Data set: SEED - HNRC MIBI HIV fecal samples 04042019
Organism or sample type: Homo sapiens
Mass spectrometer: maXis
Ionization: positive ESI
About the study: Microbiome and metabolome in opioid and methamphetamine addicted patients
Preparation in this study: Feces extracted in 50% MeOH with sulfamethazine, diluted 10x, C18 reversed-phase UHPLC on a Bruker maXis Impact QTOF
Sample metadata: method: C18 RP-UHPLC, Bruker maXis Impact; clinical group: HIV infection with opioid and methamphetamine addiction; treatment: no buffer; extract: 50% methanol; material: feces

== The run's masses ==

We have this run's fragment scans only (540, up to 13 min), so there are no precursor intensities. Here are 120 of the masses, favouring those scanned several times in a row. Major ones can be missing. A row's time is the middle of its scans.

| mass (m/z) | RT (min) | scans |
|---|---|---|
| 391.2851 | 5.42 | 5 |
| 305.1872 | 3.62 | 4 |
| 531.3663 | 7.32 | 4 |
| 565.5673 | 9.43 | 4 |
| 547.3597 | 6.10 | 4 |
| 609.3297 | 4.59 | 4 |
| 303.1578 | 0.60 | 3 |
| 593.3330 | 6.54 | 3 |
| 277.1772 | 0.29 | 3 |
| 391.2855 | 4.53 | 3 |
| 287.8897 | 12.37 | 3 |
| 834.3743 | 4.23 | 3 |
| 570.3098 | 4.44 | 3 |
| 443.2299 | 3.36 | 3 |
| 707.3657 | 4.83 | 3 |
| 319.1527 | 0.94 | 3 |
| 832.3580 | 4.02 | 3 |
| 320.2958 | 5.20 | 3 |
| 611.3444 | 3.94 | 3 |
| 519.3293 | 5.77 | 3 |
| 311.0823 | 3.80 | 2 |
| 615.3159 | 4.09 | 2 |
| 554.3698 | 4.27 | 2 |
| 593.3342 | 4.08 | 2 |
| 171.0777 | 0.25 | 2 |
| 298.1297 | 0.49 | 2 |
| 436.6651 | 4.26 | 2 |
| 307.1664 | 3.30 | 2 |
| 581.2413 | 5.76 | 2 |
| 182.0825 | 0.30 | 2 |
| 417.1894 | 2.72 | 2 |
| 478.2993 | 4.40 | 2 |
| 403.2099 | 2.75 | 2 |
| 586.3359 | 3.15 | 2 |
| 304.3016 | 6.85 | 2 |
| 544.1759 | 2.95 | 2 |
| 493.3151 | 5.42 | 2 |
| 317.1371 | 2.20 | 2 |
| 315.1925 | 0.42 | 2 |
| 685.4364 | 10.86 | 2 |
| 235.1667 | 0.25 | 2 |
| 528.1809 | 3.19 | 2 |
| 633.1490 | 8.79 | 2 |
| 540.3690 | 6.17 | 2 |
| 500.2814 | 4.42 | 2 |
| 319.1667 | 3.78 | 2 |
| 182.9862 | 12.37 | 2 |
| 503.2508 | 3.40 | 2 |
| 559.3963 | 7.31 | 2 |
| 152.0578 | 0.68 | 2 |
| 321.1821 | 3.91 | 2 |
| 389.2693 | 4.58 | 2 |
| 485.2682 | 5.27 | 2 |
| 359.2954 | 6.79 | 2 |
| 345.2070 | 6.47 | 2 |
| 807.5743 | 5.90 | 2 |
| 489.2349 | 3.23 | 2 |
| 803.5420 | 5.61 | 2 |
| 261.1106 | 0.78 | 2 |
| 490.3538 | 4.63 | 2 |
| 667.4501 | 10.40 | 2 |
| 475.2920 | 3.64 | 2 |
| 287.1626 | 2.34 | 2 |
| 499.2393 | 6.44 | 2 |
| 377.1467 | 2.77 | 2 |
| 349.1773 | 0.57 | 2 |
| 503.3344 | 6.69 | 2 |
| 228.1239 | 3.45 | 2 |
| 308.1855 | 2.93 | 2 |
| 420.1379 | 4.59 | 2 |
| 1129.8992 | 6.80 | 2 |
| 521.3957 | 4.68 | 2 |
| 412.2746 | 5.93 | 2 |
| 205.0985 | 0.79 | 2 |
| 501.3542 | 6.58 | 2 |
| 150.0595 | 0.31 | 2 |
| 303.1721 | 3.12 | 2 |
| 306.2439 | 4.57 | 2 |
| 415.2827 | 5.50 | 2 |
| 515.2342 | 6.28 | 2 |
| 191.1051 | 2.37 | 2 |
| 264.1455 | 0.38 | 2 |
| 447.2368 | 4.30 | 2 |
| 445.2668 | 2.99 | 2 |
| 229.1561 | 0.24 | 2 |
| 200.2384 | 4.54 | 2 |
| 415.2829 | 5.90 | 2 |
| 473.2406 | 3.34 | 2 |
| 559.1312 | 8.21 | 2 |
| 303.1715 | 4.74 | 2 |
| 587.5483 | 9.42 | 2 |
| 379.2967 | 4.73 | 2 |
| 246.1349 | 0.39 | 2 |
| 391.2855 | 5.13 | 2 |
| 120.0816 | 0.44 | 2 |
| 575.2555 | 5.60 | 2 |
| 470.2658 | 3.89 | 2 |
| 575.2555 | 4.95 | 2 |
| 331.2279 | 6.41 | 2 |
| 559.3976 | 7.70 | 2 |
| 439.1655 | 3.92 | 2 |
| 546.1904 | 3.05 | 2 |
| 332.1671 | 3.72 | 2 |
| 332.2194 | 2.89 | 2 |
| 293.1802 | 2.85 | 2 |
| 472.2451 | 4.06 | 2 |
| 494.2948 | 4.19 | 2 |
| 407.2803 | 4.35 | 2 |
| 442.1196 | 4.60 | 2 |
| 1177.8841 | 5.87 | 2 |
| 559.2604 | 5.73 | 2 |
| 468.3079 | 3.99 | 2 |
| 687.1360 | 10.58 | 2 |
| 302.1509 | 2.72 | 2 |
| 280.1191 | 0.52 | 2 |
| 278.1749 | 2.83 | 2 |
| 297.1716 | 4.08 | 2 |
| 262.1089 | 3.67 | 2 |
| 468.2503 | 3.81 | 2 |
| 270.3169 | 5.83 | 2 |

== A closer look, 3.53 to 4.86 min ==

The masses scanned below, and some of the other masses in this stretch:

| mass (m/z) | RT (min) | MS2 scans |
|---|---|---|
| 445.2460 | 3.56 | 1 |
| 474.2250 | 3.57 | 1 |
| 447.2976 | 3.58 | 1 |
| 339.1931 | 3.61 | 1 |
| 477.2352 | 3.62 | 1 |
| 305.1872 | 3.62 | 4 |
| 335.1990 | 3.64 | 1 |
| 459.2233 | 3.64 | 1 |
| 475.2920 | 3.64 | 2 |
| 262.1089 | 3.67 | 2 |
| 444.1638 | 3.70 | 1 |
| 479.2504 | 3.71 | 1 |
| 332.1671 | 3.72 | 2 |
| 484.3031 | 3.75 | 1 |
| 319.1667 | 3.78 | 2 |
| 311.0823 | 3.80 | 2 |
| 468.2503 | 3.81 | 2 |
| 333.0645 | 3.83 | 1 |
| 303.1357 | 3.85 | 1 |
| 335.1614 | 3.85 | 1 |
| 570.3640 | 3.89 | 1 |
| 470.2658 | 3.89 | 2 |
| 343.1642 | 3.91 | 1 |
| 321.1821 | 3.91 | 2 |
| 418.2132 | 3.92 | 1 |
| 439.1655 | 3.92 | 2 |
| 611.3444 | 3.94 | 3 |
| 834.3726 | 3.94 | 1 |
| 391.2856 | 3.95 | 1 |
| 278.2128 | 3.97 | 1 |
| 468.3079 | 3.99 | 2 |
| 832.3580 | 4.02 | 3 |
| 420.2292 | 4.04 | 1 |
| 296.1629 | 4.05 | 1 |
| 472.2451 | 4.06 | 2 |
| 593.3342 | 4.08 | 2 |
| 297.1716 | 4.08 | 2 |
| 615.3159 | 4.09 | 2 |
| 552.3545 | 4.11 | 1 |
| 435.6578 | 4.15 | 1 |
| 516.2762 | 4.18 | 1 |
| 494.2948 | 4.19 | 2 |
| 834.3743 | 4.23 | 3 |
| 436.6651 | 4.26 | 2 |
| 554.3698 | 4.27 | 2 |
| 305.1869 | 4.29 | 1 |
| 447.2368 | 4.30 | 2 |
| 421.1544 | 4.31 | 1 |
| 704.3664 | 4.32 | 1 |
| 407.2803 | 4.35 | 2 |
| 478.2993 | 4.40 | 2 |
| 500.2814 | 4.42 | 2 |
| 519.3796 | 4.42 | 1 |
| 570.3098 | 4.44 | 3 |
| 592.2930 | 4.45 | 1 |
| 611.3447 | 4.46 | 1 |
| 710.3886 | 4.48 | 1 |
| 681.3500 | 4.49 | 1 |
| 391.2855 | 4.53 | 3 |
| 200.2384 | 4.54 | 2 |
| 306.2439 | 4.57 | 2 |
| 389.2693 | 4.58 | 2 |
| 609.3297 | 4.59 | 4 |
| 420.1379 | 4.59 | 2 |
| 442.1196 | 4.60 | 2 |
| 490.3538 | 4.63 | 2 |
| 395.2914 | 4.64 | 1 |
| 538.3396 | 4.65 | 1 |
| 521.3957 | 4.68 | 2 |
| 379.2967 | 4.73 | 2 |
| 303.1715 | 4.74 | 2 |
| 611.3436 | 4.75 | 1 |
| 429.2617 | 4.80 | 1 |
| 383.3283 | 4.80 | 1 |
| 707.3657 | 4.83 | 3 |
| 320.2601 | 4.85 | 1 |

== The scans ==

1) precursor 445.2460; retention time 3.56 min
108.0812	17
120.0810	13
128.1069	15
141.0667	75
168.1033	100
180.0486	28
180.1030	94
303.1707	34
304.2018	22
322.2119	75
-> Small ions: 141.0667 C6H9N2O2+, 120.0810 C8H10N+, 108.0812 C7H10N+.

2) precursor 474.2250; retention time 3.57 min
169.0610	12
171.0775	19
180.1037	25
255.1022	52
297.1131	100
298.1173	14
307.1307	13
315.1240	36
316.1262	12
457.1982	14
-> Tentative composition C24H32N3O7+. (p = 0.81).
Peak formulas, by exact mass: 169.0610 C7H9N2O3+; 171.0775 C7H11N2O3+; 180.1037 C10H14NO2+; 255.1022 C16H15O3+; 297.1131 C18H17O4+; 307.1307 C15H19N2O5+; 315.1240 C18H19O5+; 457.1982 C24H29N2O7+ (NH3 lost)

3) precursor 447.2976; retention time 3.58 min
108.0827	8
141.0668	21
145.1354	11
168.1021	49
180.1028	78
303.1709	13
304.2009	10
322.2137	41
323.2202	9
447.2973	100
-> Tentative composition C24H39N4O4+. This scan alone may not settle the call. (p = 0.76).
Peak formulas, by exact mass: 141.0668 C6H9N2O2+; 145.1354 C7H17N2O+; 168.1021 C9H14NO2+; 180.1028 C10H14NO2+; 303.1709 C17H23N2O3+; 322.2137 C17H28N3O3+; 323.2202 C17H29N3O3+•; 447.2973 C24H39N4O4+ precursor

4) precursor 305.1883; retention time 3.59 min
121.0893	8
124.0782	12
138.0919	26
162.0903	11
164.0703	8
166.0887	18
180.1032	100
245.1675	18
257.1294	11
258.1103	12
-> Mass differences fit C2H4O2 to 245.1675.

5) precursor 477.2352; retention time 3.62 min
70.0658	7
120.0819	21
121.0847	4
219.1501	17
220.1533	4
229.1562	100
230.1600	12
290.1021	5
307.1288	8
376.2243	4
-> Small ions: 120.0819 C8H10N+, 70.0658 C4H8N+. Possible markers: 120.0819 (phenylalanine immonium).

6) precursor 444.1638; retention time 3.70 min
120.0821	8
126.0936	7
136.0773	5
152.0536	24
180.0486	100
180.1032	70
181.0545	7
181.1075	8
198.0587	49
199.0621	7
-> Small ions: 136.0773 C8H10NO+, 120.0821 C8H10N+.

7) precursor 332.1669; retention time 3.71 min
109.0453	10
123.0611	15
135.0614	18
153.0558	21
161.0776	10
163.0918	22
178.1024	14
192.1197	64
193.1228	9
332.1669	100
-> [M+H]+ of C19H22FNO3; best candidate, uncertain: COc1cc(OCC2CNCCC2c2ccc(F)cc2)ccc1O. (p = 0.60). Likely class: Piperidines.
Chance of each structure for C19H22FNO3 [M+H]+: COc1cc(OCC2CNCCC2c2ccc(F)cc2)ccc1O (0.60); COc1ccc(OCC2CNCCC2c2ccc(F)cc2)cc1O (0.13); not listed (0.27)
Peak formulas, by exact mass: 109.0453 C7H6F+; 123.0611 C8H8F+; 135.0614 C9H8F+; 153.0558 C8H9O3+; 161.0776 C11H10F+; 163.0918 C11H12F+; 192.1197 C12H15FN+; 332.1669 C19H23FNO3+ precursor

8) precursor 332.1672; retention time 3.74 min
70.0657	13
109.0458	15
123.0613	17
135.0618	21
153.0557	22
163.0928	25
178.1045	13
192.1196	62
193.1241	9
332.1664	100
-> [M+H]+ of C19H22FNO3; best candidate, uncertain: COc1cc(OCC2CNCCC2c2ccc(F)cc2)ccc1O. (p = 0.61). Likely class: Piperidines.
Chance of each structure for C19H22FNO3 [M+H]+: COc1cc(OCC2CNCCC2c2ccc(F)cc2)ccc1O (0.61); COc1ccc(OCC2CNCCC2c2ccc(F)cc2)cc1O (0.13); not listed (0.26)
Peak formulas, by exact mass: 70.0657 C4H8N+; 109.0458 C7H6F+; 123.0613 C8H8F+; 135.0618 C9H8F+; 153.0557 C8H9O3+; 163.0928 C11H12F+; 178.1045 C11H13FN+; 192.1196 C12H15FN+; 332.1664 C19H23FNO3+ precursor

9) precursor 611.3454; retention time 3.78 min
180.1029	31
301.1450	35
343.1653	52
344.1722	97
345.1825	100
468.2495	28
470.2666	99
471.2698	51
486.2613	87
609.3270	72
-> Likely formula C33H46N4O7 ([M+H]+, ion C33H47N4O7+). (p = 0.86). Likely class: Tetrapyrroles and derivatives. This scan alone may not settle the call.
Peak formulas, by exact mass: 180.1029 C10H14NO2+; 344.1722 C16H26NO7+; 345.1825 C19H25N2O4+; 468.2495 C26H34N3O5+; 470.2666 C26H36N3O5+; 471.2698 C30H35N2O3+; 486.2613 C26H36N3O6+

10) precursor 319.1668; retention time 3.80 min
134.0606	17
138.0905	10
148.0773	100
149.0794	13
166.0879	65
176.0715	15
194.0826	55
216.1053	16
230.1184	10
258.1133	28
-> Likely formula C17H22N2O4 ([M+H]+, ion C17H23N2O4+). This scan alone may not settle the call. (p = 0.82).
Peak formulas, by exact mass: 134.0606 C8H8NO+; 148.0773 C9H10NO+; 166.0879 C9H12NO2+; 176.0715 C10H10NO2+; 194.0826 C10H12NO3+; 230.1184 C14H16NO2+ (C3H7NO2 lost); 258.1133 C15H16NO3+ (C2H7NO lost)

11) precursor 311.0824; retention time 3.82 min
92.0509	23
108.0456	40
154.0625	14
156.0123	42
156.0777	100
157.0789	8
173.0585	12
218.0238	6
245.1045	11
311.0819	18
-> [M+H]+ of C12H14N4O4S, probably Sulfadimethoxine, COc1cc(NS(=O)(=O)c2ccc(N)cc2)nc(OC)n1. (p = 0.79). Likely class: Benzene and substituted derivatives.
Chance of each structure for C12H14N4O4S [M+H]+: Sulfadimethoxine, COc1cc(NS(=O)(=O)c2ccc(N)cc2)nc(OC)n1 (0.79); sulphamoprine, COc1cc(OC)nc(NS(=O)(=O)c2ccc(N)cc2)n1 (0.09); Sulfadoxine, COc1ncnc(NS(=O)(=O)c2ccc(N)cc2)c1OC (0.05); not listed (0.07)
Peak formulas, by exact mass: 92.0509 C6H6N+; 108.0456 C6H6NO+; 154.0625 C6H8N3O2+; 156.0123 C6H6NO2S+; 156.0777 C6H10N3O2+; 173.0585 C9H7N3O+•; 218.0238 C6H8N3O4S+ (C6H7N lost); 245.1045 C12H13N4O2+ (H2O2S lost); 311.0819 C12H15N4O4S+ precursor

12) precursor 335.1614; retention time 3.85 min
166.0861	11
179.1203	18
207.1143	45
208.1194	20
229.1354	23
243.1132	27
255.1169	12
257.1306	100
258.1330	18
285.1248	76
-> Probably not a sample metabolite as such: calcium adduct ion, CaC11H27N4O5+. (p = 0.56)

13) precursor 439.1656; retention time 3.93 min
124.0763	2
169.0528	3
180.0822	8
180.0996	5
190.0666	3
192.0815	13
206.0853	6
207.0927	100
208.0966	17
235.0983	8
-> Tentatively CC(O)CCc1nc(Cl)c(CO)n1Cc1ccc(-c2ccccc2-c2nn[nH]n2)cc1 or a related isomer (C22H23ClN6O2, [M+H]+). (p = 0.52).
Chance of each structure for C22H23ClN6O2 [M+H]+: CC(O)CCc1nc(Cl)c(CO)n1Cc1ccc(-c2ccccc2-c2nn[nH]n2)cc1 (0.41); CCCC(O)c1nc(Cl)c(CO)n1Cc1ccc(-c2ccccc2-c2nn[nH]n2)cc1 (0.06); not listed (0.53)
Peak formulas, by exact mass: 180.0822 C13H10N+; 192.0815 C14H10N+; 207.0927 C14H11N2+

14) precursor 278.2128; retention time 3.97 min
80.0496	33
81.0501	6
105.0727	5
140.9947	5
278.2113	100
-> Likely formula C17H27NO2 ([M+H]+, ion C17H28NO2+). (p = 0.78).
Chance of each structure for C17H28NO2 [M]+: 1-pyridin-1-ium-1-ylethyl decanoate, CCCCCCCCCC(=O)OC(C)[n+]1ccccc1 (0.11); 2-(pyridin-1-ium-1-ylmethyl)undecanoic acid, CCCCCCCCCC(C[n+]1ccccc1)C(=O)O (0.05); 2-pyridin-1-ium-1-yldodecanoic acid, CCCCCCCCCCC(C(=O)O)[n+]1ccccc1 (0.03); not listed (0.81)
Peak formulas, by exact mass: 80.0496 C5H6N+; 278.2113 C17H28NO2+ precursor

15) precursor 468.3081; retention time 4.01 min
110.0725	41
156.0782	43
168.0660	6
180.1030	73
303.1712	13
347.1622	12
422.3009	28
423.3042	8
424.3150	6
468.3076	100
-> Tentative composition C24H42N3O6+. (p = 0.77).
Peak formulas, by exact mass: 110.0725 C5H8N3+; 156.0782 C6H10N3O2+; 168.0660 C8H10NO3+; 180.1030 C10H14NO2+; 468.3076 C24H42N3O6+ precursor

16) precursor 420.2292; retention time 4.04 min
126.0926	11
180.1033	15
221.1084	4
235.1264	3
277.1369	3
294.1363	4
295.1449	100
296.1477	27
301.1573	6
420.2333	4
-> Tentative composition C25H30N3O3+. (p = 0.61).
Peak formulas, by exact mass: 126.0926 C7H12NO+; 180.1033 C10H14NO2+; 295.1449 C18H19N2O2+; 301.1573 C17H21N2O3+; 420.2333 C25H30N3O3+ precursor

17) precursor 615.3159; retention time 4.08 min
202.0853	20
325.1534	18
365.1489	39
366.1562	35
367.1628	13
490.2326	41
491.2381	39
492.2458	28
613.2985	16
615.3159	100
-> [M+Na]+ of C33H44N4O6; best candidate, uncertain: Urobilinogen, CCC1=C(C)C(Cc2[nH]c(Cc3[nH]c(CC4NC(=O)C(C)=C4CC)c(C)c3CCC(=O)O)c(CCC(=O)O)c2C)NC1=O. (p = 0.61). Likely class: Tetrapyrroles and derivatives.
Chance of each structure for C33H44N4O6 [M+Na]+: Urobilinogen, CCC1=C(C)C(Cc2[nH]c(Cc3[nH]c(CC4NC(=O)C(C)=C4CC)c(C)c3CCC(=O)O)c(CCC(=O)O)c2C)NC1=O (0.61); CCC1=C(C)C(Cc2[nH]c(Cc3[nH]c(CC4NC(=O)C(CC)=C4C)c(C)c3CCC(=O)O)c(CCC(=O)O)c2C)NC1=O (0.05); not listed (0.34)
Peak formulas, by exact mass: 202.0853 C10H13NNaO2+; 490.2326 C26H33N3NaO5+; 491.2381 C32H31N2O3+; 492.2458 C32H32N2O3+•; 615.3159 C33H44N4NaO6+ precursor

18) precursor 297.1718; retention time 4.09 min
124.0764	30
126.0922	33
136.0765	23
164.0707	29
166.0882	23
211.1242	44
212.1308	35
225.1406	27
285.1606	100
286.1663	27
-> No annotation.

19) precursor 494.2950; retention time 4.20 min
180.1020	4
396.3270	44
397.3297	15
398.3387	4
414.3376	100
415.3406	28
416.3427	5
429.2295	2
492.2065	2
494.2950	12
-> Likely formula C27H43NO5S ([M+H]+, ion C27H44NO5S+). (p = 0.81).
Peak formulas, by exact mass: 180.1020 C10H14NO2+; 396.3270 C27H42NO+ (H2O4S lost); 414.3376 C27H44NO2+ (SO3 lost)

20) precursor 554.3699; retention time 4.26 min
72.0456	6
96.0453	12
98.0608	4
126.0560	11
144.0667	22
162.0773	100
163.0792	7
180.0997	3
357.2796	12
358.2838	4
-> Likely formula C30H51NO8 ([M+H]+, ion C30H52NO8+). (p = 0.89). Likely class: Steroids and steroid derivatives.
Peak formulas, by exact mass: 72.0456 C3H6NO+; 96.0453 C5H6NO+; 98.0608 C5H8NO+; 126.0560 C6H8NO2+; 144.0667 C6H10NO3+; 162.0773 C6H12NO4+; 357.2796 C24H37O2+

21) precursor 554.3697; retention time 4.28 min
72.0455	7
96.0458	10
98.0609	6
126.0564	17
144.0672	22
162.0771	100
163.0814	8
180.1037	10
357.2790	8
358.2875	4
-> Likely formula C30H51NO8 ([M+H]+, ion C30H52NO8+). (p = 0.86). Likely class: Steroids and steroid derivatives.
Peak formulas, by exact mass: 72.0455 C3H6NO+; 96.0458 C5H6NO+; 98.0609 C5H8NO+; 126.0564 C6H8NO2+; 144.0672 C6H10NO3+; 162.0771 C6H12NO4+; 180.1037 C10H14NO2+; 357.2790 C24H37O2+

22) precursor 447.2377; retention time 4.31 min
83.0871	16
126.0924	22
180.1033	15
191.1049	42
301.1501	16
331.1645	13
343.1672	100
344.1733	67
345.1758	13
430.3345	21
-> The ion is C23H36NaO7+. This scan alone may not settle the call.

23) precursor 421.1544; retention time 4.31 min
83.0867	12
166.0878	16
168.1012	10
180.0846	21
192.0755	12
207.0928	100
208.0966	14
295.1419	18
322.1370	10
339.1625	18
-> [M+H]+ of C22H21ClN6O; best candidate, uncertain: Losartan Carboxaldehyde, CCCCc1nc(Cl)c(C=O)n1Cc1ccc(-c2ccccc2-c2nn[nH]n2)cc1. (p = 0.58). Likely class: Azoles.
Chance of each structure for C22H21ClN6O [M+H]+: Losartan Carboxaldehyde, CCCCc1nc(Cl)c(C=O)n1Cc1ccc(-c2ccccc2-c2nn[nH]n2)cc1 (0.58); not listed (0.42)
Peak formulas, by exact mass: 83.0867 C6H11+; 192.0755 C7H8N6O+•; 207.0928 C14H11N2+; 339.1625 C22H19N4+ (H3ClN2O lost)

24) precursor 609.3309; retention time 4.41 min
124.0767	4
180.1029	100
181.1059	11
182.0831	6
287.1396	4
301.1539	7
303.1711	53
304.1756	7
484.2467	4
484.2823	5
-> Likely formula C33H44N4O7 ([M+H]+, ion C33H45N4O7+). (p = 0.86). Likely class: Tetrapyrroles and derivatives.
Peak formulas, by exact mass: 124.0767 C7H10NO+; 180.1029 C10H14NO2+; 182.0831 C9H12NO3+; 287.1396 C16H19N2O3+; 303.1711 C17H23N2O3+; 484.2467 C26H34N3O6+; 484.2823 C27H38N3O5+

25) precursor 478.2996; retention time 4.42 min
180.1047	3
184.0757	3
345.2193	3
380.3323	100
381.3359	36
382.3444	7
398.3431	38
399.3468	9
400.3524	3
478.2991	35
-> Tentative composition C27H44NO4S+. (p = 0.63).
Peak formulas, by exact mass: 380.3323 C27H42N+ (H2O4S lost); 398.3431 C27H44NO+ (SO3 lost); 478.2991 C27H44NO4S+ precursor

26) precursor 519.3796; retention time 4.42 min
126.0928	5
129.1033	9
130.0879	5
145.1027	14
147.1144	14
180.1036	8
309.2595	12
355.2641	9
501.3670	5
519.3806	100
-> Likely formula C30H50N2O5 ([M+H]+, ion C30H51N2O5+). (p = 0.88).
Chance of each structure for C30H50N2O5 [M+H]+: CC(CCC(=O)NC(CCCCN)C(=O)O)C1CCC2C3CCC4CC(O)CCC4(C)C3CC(=O)C12C (in silico) (0.08); CC(CCC(=O)NC(CCCCN)C(=O)O)C12CCC3C4C(O)CC5CC(O)CCC5(C)C4CCC31C2 (0.07); CC(=CCC(=O)NC(CCCCN)C(=O)O)C1CCC2C3C(O)CC4CC(O)CCC4(C)C3CCC12C (in silico) (0.03); not listed (0.82)
Peak formulas, by exact mass: 126.0928 C7H12NO+; 129.1033 C6H13N2O+; 130.0879 C6H12NO2+; 145.1027 C11H13+; 147.1144 C6H15N2O2+; 180.1036 C10H14NO2+; 309.2595 C23H33+; 355.2641 C24H35O2+; 519.3806 C30H51N2O5+ precursor

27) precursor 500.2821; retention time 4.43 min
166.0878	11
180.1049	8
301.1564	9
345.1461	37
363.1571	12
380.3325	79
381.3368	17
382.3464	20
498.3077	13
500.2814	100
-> Tentative composition C27H43NNaO4S+. This scan alone may not settle the call.

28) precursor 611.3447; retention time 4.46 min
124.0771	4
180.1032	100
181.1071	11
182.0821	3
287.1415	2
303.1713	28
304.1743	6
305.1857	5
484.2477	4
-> Likely formula C33H46N4O7 ([M+H]+, ion C33H47N4O7+). (p = 0.85).
Peak formulas, by exact mass: 180.1032 C10H14NO2+; 303.1713 C17H23N2O3+; 484.2477 C26H34N3O6+

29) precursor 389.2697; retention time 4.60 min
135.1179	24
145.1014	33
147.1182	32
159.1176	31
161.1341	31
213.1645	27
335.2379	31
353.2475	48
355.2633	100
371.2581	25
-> The ion is C24H37O4+. (p = 1.00). Likely class: Steroids and steroid derivatives.
Peak formulas, by exact mass: 135.1179 C10H15+; 145.1014 C11H13+; 147.1182 C11H15+; 159.1176 C12H15+; 161.1341 C12H17+; 213.1645 C16H21+; 335.2379 C24H31O+ (3 H2O lost); 353.2475 C24H33O2+ (2 H2O lost); 371.2581 C24H35O3+ (H2O lost)

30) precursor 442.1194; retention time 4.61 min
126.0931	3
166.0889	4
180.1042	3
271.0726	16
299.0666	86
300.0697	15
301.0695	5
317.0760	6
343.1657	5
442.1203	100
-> [M+Na]+ of C20H19F2N3O5, probably Dolutegravir, CC1CCOC2Cn3cc(C(=O)NCc4ccc(F)cc4F)c(=O)c(O)c3C(=O)N12. (p = 0.85). Likely class: Pyridines and derivatives.
Chance of each structure for C20H19F2N3O5 [M+Na]+: Dolutegravir, CC1CCOC2Cn3cc(C(=O)NCc4ccc(F)cc4F)c(=O)c(O)c3C(=O)N12 (0.85); not listed (0.15)
Peak formulas, by exact mass: 166.0889 C6H13FNO3+; 442.1203 C20H19F2N3NaO5+ precursor

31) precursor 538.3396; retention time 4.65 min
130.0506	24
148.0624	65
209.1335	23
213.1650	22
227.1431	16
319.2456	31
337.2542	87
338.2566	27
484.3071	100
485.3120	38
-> [M+H]+ of C29H47NO8: Glu-CA, CC(CCC(=O)NC(CCC(=O)O)C(=O)O)C1CCC2C3C(O)CC4CC(O)CCC4(C)C3CC(O)C12C, or an isomer much like it.

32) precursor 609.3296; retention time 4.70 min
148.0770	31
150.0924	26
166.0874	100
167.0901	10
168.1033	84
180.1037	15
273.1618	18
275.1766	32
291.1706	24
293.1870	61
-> Likely formula C33H44N4O7 ([M+H]+, ion C33H45N4O7+). (p = 0.88). Likely class: Tetrapyrroles and derivatives.
Chance of each structure for C33H44N4O7 [M+H]+: CCC1=C(C)C(Cc2[nH]c(Cc3[nH]c(CC4NC(=O)C(C)=C4CCO)c(C)c3CCC(=O)O)c(CCC(=O)O)c2C)NC1=O (0.10); not listed (0.90)
Peak formulas, by exact mass: 148.0770 C9H10NO+; 150.0924 C9H12NO+; 166.0874 C9H12NO2+; 168.1033 C9H14NO2+; 180.1037 C10H14NO2+; 273.1618 C16H21N2O2+; 275.1766 C16H23N2O2+; 291.1706 C16H23N2O3+; 293.1870 C16H25N2O3+

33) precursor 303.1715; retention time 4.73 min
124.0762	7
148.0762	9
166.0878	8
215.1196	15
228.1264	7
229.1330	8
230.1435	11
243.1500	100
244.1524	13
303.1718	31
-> Tentatively CCC1=C(C)C(=O)NC1=Cc1[nH]c(C)c(CCC(=O)O)c1C or a related isomer (C17H22N2O3, [M+H]+). (p = 0.52). Likely class: Tetrapyrroles and derivatives.
Chance of each structure for C17H22N2O3 [M+H]+: CCC1=C(C)C(=O)NC1=Cc1[nH]c(C)c(CCC(=O)O)c1C (0.20); CCC1=C(CC)C(=Cc2[nH]cc(CCC(=O)O)c2C)NC1=O (0.04); CCC1=C(C)C(=O)NC1=Cc1cc(C)c(CCCC(=O)O)[nH]1 (0.03); not listed (0.73)
Peak formulas, by exact mass: 124.0762 C7H10NO+; 148.0762 C9H10NO+; 166.0878 C9H12NO2+; 215.1196 C13H15N2O+ (C4H8O2 lost); 230.1435 C14H18N2O+•; 243.1500 C15H19N2O+ (C2H4O2 lost); 303.1718 C17H23N2O3+ precursor

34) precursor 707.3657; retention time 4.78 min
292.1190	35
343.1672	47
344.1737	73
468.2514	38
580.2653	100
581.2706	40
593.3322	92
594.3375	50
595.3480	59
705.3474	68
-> No annotation.

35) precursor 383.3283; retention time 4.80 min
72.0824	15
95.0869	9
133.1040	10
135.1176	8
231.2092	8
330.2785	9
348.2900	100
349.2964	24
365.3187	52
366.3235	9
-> Mass differences fit H2O to 365.3187. Candidate ion formulas, none certain: C22H43N2O3+ 0.92. If right, neutral C22H42N2O3, [M+H]+. Under C22H43N2O3+: assigned product ions: 365.3187 C22H41N2O2+, 348.2900 C22H38NO2+, 231.2092 C12H27N2O2+, 135.1176 C10H15+, 95.0869 C7H11+.

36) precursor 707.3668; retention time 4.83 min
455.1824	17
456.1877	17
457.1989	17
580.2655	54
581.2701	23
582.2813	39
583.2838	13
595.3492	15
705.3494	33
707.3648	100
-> Candidate ion formulas, none certain: C38H51N4O9+ 0.11.

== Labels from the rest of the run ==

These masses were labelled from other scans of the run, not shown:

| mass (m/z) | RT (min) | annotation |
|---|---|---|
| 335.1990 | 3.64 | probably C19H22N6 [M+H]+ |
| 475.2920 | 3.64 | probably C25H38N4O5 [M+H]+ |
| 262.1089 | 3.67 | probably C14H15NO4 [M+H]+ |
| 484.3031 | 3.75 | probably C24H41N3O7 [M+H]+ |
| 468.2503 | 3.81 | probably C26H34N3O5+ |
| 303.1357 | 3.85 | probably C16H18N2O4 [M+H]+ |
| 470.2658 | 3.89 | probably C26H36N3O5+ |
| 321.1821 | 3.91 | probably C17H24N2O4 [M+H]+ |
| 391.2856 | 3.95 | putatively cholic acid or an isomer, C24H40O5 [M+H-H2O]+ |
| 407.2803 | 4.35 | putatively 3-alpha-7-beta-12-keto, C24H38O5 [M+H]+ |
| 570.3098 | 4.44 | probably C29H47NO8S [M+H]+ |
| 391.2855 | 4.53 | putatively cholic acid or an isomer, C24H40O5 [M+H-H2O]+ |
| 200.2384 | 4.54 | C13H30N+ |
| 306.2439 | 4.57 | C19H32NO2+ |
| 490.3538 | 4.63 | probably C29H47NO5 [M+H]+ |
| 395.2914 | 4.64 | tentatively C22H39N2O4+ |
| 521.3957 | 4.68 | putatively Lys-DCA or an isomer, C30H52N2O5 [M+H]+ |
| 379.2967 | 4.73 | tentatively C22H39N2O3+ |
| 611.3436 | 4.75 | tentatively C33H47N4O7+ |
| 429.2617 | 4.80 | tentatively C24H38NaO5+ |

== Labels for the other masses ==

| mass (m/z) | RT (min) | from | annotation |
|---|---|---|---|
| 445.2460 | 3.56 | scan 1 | unknown |
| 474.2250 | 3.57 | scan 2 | tentatively C24H32N3O7+ |
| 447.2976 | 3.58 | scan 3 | tentatively C24H39N4O4+ |
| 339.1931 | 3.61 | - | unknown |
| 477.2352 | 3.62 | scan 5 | unknown |
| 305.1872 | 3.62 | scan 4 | unknown |
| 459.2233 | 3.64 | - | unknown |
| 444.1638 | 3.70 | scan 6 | unknown |
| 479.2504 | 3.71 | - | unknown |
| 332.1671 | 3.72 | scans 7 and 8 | tentatively COc1cc(OCC2CNCCC2c2ccc(F)cc2)ccc1O, C19H22FNO3 [M+H]+ |
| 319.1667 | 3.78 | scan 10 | probably C17H22N2O4 [M+H]+ |
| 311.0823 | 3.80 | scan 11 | likely Sulfadimethoxine, C12H14N4O4S [M+H]+, often an added standard |
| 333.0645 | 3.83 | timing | probably [M+Na]+ of the molecule that gives 311.0823 (likely Sulfadimethoxine), often an added standard |
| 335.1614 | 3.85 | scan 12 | probably a calcium adduct ion |
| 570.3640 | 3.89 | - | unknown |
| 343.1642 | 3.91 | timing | probably [M+Na]+ of the molecule that gives 321.1821 (C17H24N2O4) |
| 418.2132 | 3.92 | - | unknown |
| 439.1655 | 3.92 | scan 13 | tentatively CC(O)CCc1nc(Cl)c(CO)n1Cc1ccc(-c2ccccc2-c2nn[nH]n2)cc1 or an isomer, C22H23ClN6O2 [M+H]+ |
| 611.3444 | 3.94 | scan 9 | probably C33H46N4O7 [M+H]+ |
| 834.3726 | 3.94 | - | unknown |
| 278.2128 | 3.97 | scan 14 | probably C17H27NO2 [M+H]+ |
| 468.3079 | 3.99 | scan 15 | tentatively C24H42N3O6+ |
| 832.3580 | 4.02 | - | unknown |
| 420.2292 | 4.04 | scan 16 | tentatively C25H30N3O3+ |
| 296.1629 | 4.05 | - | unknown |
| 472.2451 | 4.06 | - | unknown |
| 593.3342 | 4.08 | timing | probably [M+H]+ of the molecule that gives 615.3159 (tentatively Urobilinogen) |
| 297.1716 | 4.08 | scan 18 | unknown |
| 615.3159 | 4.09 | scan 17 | tentatively Urobilinogen, C33H44N4O6 [M+Na]+ |
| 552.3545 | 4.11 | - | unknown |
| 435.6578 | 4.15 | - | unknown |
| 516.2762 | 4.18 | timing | probably [M+Na]+ of the molecule that gives 494.2948 (C27H43NO5S) |
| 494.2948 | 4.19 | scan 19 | probably C27H43NO5S [M+H]+ |
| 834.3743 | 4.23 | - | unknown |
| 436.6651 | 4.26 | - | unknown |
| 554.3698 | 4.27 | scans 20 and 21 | probably C30H51NO8 [M+H]+ |
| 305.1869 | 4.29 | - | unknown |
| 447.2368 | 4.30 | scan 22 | probably C23H36NaO7+ |
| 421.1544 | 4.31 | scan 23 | tentatively Losartan Carboxaldehyde, C22H21ClN6O [M+H]+ |
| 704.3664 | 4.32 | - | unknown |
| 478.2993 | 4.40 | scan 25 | tentatively C27H44NO4S+ |
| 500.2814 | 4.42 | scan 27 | tentatively C27H43NNaO4S+ |
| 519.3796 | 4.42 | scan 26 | probably C30H50N2O5 [M+H]+ |
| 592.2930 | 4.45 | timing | probably [M+Na]+ of the molecule that gives 570.3098 (C29H47NO8S) |
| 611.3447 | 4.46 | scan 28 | probably C33H46N4O7 [M+H]+ |
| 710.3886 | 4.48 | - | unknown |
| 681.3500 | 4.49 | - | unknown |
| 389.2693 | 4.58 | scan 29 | C24H37O4+ |
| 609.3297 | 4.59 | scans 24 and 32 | probably C33H44N4O7 [M+H]+ |
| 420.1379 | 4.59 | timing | probably [M+H]+ of the molecule that gives 442.1196 (likely Dolutegravir) |
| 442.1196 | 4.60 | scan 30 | likely Dolutegravir, C20H19F2N3O5 [M+Na]+ |
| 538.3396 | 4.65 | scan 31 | likely Glu-CA or an isomer, C29H47NO8 [M+H]+ |
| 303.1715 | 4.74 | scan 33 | tentatively CCC1=C(C)C(=O)NC1=Cc1[nH]c(C)c(CCC(=O)O)c1C or an isomer, C17H22N2O3 [M+H]+ |
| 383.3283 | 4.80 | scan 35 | unknown |
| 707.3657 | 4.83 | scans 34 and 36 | unknown |
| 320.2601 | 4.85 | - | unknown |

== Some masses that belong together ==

- At 3.80 min, 2 masses probably come from one molecule, likely Sulfadimethoxine (C12H14N4O4S), often an added standard: 311.0823 [M+H]+ and 333.0645 [M+Na]+.
- At 3.91 min, 2 masses probably come from one molecule, C17H24N2O4: 321.1821 [M+H]+ and 343.1642 [M+Na]+.
- At 4.09 min, 2 masses probably come from one molecule, tentatively Urobilinogen (C33H44N4O6): 615.3159 [M+Na]+ and 593.3342 [M+H]+.
- At 4.19 min, 2 masses probably come from one molecule, C27H43NO5S: 494.2948 [M+H]+ and 516.2762 [M+Na]+.
- At 4.44 min, 2 masses probably come from one molecule, C29H47NO8S: 570.3098 [M+H]+ and 592.2930 [M+Na]+.
- At 4.60 min, 2 masses probably come from one molecule, likely Dolutegravir (C20H19F2N3O5): 442.1196 [M+Na]+ and 420.1379 [M+H]+.